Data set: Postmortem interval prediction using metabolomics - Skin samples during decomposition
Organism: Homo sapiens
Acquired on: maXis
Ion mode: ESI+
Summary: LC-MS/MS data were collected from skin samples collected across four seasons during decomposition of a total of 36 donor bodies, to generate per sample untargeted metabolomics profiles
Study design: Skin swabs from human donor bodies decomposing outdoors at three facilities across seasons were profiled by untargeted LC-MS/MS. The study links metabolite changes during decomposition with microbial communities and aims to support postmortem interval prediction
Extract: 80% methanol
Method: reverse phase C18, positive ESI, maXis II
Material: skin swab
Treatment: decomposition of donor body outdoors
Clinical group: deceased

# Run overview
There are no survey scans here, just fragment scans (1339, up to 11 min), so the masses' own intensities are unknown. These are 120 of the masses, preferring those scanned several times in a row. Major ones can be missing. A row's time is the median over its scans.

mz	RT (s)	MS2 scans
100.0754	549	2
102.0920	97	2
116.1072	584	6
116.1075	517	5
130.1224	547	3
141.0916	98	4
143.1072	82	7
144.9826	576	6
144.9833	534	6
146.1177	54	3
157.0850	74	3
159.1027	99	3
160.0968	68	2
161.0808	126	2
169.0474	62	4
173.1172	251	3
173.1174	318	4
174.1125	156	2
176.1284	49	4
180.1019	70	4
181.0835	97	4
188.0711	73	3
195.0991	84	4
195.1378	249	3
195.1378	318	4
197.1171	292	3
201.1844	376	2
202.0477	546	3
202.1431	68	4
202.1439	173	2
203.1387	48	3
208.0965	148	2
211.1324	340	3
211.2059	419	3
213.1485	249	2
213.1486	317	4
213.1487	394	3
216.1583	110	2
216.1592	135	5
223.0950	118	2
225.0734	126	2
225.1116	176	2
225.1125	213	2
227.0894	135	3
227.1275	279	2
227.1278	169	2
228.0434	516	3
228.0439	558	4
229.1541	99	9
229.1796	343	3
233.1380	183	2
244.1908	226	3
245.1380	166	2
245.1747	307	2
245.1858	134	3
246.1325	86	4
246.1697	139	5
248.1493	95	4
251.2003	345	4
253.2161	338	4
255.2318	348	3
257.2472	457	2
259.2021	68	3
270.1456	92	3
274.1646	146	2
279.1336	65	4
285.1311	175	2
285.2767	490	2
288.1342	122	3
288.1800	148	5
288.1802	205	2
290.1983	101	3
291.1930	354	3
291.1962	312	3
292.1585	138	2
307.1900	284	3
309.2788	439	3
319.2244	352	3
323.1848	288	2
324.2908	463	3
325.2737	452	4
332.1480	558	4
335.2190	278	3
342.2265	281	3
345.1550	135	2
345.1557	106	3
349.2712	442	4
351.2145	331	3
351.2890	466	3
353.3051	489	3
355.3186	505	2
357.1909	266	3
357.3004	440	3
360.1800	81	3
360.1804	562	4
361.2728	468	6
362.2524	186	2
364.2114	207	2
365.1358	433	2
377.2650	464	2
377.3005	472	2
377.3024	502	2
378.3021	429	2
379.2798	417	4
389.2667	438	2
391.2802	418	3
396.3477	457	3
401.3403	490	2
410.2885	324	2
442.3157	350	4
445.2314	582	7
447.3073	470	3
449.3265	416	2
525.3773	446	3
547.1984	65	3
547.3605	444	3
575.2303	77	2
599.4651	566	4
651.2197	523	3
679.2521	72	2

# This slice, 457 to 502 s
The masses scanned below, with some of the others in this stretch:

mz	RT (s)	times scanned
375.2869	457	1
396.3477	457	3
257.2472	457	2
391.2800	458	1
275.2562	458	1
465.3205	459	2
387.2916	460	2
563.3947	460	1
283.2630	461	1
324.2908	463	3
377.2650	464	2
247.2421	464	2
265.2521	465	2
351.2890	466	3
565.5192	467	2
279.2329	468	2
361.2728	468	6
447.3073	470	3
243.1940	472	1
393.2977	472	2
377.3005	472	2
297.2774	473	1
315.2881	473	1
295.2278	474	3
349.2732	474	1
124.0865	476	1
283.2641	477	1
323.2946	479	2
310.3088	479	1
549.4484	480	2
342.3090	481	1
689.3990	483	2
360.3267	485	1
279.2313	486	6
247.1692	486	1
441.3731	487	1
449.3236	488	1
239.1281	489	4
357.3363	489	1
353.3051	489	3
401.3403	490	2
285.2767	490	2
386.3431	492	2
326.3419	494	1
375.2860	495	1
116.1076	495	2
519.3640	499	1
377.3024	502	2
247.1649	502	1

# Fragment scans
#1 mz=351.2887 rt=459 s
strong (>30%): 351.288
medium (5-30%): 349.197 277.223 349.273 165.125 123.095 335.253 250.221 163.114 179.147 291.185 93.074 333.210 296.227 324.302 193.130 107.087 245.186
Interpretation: The ion is C22H39O3+. This scan alone may not settle the call.

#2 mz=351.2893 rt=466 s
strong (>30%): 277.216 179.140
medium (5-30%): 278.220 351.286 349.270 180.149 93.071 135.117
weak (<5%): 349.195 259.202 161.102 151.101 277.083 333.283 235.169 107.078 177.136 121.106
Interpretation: A weak lead: FA 18:3;O ester of butanol, C22H38O3, [M+H]+.
Peak formulas, by exact mass:
  351.286: precursor
  277.216: C18H29O2+ (loss of C4H10O)
  135.117: C10H15+
  93.071: C7H9+

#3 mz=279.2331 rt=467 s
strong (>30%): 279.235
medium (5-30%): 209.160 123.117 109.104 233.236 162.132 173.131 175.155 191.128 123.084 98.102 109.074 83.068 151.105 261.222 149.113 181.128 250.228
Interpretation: Best ion formula, uncertain: C18H31O2+. This scan alone may not settle the call.

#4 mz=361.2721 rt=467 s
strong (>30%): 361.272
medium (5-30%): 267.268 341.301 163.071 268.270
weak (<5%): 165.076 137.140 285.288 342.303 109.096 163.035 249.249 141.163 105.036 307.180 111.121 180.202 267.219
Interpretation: Best ion formula, uncertain: C21H38NaO3+. This ion alone may not settle the call.

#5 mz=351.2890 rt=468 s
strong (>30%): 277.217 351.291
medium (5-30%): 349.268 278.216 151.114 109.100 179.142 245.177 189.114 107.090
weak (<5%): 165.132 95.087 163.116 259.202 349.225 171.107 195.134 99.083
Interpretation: The ion is C22H39O3+.
Peak formulas, by exact mass:
  351.291: precursor
  277.217: C18H29O2+ (loss of C4H10O)
  179.142: C12H19O+
  151.114: C10H15O+
  109.100: C8H13+
  95.087: C7H11+

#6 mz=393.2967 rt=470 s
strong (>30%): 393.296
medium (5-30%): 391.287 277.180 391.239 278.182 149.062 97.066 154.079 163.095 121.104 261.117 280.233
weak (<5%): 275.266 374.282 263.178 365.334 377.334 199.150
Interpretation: Best ion formula, uncertain: C24H41O4+. This scan alone may not settle the call.

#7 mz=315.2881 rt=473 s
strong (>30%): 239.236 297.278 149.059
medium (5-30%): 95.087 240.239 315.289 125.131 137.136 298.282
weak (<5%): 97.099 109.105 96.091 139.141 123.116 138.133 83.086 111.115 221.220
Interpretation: Ion C19H39O3+, likely [M+H]+ of C19H38O3; structure open. Likely class: Fatty Acyls.
Chance of each structure for C19H38O3 [M+H]+:
  3-hydroxypropyl hexadecanoate, CCCCCCCCCCCCCCCC(=O)OCCCO 0.18
  2-hydroxypropyl hexadecanoate, CCCCCCCCCCCCCCCC(=O)OCC(C)O 0.05
  none of these 0.77
Peak formulas, by exact mass:
  315.289: precursor
  297.278: C19H37O2+ (loss of H2O)
  239.236: C16H31O+ (loss of C3H8O2)
  125.131: C9H17+

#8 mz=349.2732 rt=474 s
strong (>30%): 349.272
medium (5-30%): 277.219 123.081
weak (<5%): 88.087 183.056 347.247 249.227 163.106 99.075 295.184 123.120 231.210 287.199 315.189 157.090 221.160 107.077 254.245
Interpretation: Low-mass fragments fit 88.087 C3H10N3+. Formula candidates: C22H37O3+, score 0.20.

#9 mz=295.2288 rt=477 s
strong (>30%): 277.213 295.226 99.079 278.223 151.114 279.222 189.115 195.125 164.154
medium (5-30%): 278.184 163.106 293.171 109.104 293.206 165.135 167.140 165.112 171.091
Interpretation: Best ion formula, uncertain: C18H31O3+. This scan alone may not settle the call. Some main peaks are unassigned, so the spectrum may be mixed.

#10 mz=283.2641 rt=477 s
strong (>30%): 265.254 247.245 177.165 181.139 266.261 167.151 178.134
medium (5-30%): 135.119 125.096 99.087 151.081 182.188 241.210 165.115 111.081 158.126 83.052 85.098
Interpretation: Best ion formula, uncertain: C18H35O2+.

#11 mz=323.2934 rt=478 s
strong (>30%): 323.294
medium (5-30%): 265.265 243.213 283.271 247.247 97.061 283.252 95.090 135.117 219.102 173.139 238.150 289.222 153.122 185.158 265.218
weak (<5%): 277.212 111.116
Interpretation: Best ion formula, uncertain: C21H39O2+. This ion alone may not settle the call.

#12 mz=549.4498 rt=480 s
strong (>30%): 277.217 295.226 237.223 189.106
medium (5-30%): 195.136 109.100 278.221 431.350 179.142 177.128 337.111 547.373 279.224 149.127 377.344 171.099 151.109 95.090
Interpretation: Low-mass fragments fit 149.127 C6H17N2O2+.

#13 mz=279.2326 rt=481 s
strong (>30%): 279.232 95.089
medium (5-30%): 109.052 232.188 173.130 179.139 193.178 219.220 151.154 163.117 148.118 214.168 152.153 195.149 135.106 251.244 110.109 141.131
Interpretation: Best ion formula, uncertain: C18H31O2+. This scan alone may not settle the call. Some main peaks are unassigned, so the spectrum may be mixed.

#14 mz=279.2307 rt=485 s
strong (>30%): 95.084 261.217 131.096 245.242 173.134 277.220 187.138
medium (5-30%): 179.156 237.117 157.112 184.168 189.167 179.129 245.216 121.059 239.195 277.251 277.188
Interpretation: Mass differences fit H2S to 245.242.

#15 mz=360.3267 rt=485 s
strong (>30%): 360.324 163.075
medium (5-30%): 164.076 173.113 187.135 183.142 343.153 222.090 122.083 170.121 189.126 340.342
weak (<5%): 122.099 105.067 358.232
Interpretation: The ion is C24H42NO+. This scan alone may not settle the call.

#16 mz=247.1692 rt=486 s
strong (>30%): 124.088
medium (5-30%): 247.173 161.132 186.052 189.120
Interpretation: Best ion formula, uncertain: C16H23O2+.
Peak formulas, by exact mass:
  161.132: C12H17+ (loss of C4H6O2)

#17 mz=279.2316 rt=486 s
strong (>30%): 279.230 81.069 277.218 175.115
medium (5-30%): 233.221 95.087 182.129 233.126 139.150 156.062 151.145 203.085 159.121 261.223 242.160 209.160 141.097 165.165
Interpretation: Best ion formula, uncertain: C18H31O2+.

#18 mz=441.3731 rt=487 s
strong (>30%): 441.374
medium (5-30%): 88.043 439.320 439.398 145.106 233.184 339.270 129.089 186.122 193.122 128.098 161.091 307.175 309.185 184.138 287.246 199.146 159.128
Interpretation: Best ion formula, uncertain: C30H49O2+. This scan alone may not settle the call.

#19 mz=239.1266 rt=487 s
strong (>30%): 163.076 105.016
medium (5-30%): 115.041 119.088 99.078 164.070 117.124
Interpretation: Ion C13H19O4+, likely [M+H]+ of C13H18O4; structure open. This scan alone may not settle the call.
Peak formulas, by exact mass:
  163.076: C10H11O2+ (loss of C3H8O2)
  115.041: C5H7O3+

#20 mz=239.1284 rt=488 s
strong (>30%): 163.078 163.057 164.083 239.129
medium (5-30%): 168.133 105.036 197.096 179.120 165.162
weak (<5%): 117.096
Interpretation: Best ion formula, uncertain: C13H19O4+. This scan alone may not settle the call. Some main peaks are unassigned, so the spectrum may be mixed.

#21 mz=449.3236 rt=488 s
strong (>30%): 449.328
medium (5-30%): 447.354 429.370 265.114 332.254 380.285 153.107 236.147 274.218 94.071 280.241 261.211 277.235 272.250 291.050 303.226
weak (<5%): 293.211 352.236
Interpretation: Best ion formula, uncertain: C25H46NaO5+. This ion alone may not settle the call.

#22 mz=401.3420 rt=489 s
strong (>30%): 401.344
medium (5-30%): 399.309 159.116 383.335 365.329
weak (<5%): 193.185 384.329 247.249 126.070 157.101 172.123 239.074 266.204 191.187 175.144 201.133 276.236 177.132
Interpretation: Best ion formula, uncertain: C27H45O2+.

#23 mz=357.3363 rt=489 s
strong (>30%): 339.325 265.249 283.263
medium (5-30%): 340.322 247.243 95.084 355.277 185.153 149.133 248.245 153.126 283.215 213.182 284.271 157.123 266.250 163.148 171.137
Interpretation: [M+H]+ of C22H44O3; a weak lead is 2-methylpropyl 9-hydroxyoctadecanoate, CCCCCCCCCC(O)CCCCCCCC(=O)OCC(C)C or something close to it.
Peak formulas, by exact mass:
  339.325: C22H43O2+ (loss of H2O)
  283.263: C18H35O2+ (loss of C4H10O)
  185.153: C11H21O2+
  171.137: C10H19O2+
  163.148: C12H19+
  157.123: C9H17O2+
  153.126: C10H17O+
  149.133: C11H17+

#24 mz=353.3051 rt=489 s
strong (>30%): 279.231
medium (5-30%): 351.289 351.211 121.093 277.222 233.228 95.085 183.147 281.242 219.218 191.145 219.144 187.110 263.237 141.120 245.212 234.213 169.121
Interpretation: Best ion formula, uncertain: C22H41O3+. This scan alone may not settle the call.
Chance of each structure for C22H40O3 [M+H]+:
  tert-butyl 9-oxooctadec-10-enoate, CCCCCCCC=CC(=O)CCCCCCCC(=O)OC(C)(C)C 0.10
  none of these 0.90
Peak formulas, by exact mass:
  279.231: C18H31O2+ (loss of C4H10O)
  263.237: C18H31O+ (loss of C4H10O2)
  245.212: C14H29O3+
  233.228: C17H29+
  191.145: C13H19O+
  169.121: C10H17O2+
  95.085: C7H11+

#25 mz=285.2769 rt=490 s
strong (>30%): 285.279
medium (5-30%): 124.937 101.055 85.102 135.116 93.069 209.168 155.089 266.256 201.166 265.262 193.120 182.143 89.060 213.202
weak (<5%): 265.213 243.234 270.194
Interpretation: The ion is C18H37O2+. This scan alone may not settle the call.

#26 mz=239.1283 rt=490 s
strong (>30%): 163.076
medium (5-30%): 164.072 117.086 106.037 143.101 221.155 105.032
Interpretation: Ion C13H19O4+, likely [M+H]+ of C13H18O4; structure open. This scan alone may not settle the call.
Chance of each structure for C13H18O4 [M+H]+:
  1-(2-hydroxypropoxy)propan-2-yl benzoate, CC(O)COCC(C)OC(=O)c1ccccc1 0.29
  1-(1-hydroxypropan-2-yloxy)propan-2-yl benzoate, CC(CO)OCC(C)OC(=O)c1ccccc1 0.06
  none of these 0.65
Peak formulas, by exact mass:
  163.076: C10H11O2+ (loss of C3H8O2)
  105.032: C7H5O+

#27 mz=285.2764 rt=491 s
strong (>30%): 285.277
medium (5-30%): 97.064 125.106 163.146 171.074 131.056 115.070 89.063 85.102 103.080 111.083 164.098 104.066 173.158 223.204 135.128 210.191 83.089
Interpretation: Best ion formula, uncertain: C18H37O2+. This scan alone may not settle the call.

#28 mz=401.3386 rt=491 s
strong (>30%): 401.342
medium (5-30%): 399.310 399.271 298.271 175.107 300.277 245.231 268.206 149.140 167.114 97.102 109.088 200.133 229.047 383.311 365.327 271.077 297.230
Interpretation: Best ion formula, uncertain: C27H45O2+. This scan alone may not settle the call.

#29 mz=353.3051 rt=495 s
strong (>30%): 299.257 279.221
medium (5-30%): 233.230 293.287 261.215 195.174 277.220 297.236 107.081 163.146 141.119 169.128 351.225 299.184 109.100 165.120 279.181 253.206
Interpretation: Best ion formula, uncertain: C22H41O3+. This scan alone may not settle the call. Some main peaks are unassigned, so the spectrum may be mixed.

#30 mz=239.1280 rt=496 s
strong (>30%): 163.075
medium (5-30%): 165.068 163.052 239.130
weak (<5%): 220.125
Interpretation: Ion C13H19O4+, likely [M+H]+ of C13H18O4; structure open. Likely class: Benzene and substituted derivatives. This scan alone may not settle the call.
Peak formulas, by exact mass:
  239.130: precursor
  163.075: C10H11O2+ (loss of C3H8O2)

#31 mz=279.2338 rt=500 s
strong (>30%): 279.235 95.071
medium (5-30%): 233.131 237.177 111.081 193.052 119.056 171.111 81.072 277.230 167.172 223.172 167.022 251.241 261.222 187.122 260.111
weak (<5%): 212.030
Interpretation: Best ion formula, uncertain: C18H31O2+. This scan alone may not settle the call. Some main peaks are unassigned, so the spectrum may be mixed.

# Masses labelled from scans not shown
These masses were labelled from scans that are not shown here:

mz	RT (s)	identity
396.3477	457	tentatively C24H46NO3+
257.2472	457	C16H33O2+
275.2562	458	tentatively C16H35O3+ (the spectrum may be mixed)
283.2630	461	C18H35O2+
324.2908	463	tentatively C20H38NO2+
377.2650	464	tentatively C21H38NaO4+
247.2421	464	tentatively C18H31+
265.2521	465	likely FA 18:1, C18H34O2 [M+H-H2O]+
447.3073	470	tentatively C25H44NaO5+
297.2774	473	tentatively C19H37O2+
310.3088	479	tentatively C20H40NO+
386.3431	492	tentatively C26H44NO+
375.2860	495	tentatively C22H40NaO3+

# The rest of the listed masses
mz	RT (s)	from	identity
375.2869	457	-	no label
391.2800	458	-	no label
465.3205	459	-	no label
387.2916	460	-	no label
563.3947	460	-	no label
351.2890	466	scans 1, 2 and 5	tentatively FA 18:3;O ester of butanol, C22H38O3 [M+H]+
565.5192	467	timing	probably [2M+H]+ of the molecule that gives 265.2521 (likely FA 18:1)
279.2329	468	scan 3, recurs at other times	tentatively C18H31O2+ (perhaps background, or a peak's tail)
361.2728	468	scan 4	tentatively C21H38NaO3+
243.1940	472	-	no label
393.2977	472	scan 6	tentatively C24H41O4+
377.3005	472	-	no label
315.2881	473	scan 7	probably C19H38O3 [M+H]+
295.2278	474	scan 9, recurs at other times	tentatively C18H31O3+ (the spectrum may be mixed) (perhaps background, or a peak's tail)
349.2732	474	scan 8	no label
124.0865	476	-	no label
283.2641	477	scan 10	tentatively C18H35O2+
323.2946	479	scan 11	tentatively C21H39O2+
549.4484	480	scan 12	no label
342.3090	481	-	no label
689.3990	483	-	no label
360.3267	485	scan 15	probably C24H42NO+
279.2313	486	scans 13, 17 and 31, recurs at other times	tentatively C18H31O2+ (the spectrum may be mixed) (perhaps background, or a peak's tail)
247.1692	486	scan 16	tentatively C16H23O2+
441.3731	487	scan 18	tentatively C30H49O2+
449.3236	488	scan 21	tentatively C25H46NaO5+
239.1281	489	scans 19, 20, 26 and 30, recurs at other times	probably C13H18O4 [M+H]+ (perhaps background, or a peak's tail)
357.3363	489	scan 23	tentatively 2-methylpropyl 9-hydroxyoctadecanoate or an isomer, C22H44O3 [M+H]+
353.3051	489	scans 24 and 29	tentatively C22H41O3+
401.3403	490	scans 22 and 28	tentatively C27H45O2+
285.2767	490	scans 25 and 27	probably C18H37O2+
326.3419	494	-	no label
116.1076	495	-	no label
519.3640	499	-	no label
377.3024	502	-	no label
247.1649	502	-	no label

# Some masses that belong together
- At 465 s, 2 masses probably come from one molecule, likely FA 18:1 (C18H34O2): 265.2521 [M+H-H2O]+ and 565.5192 [2M+H]+.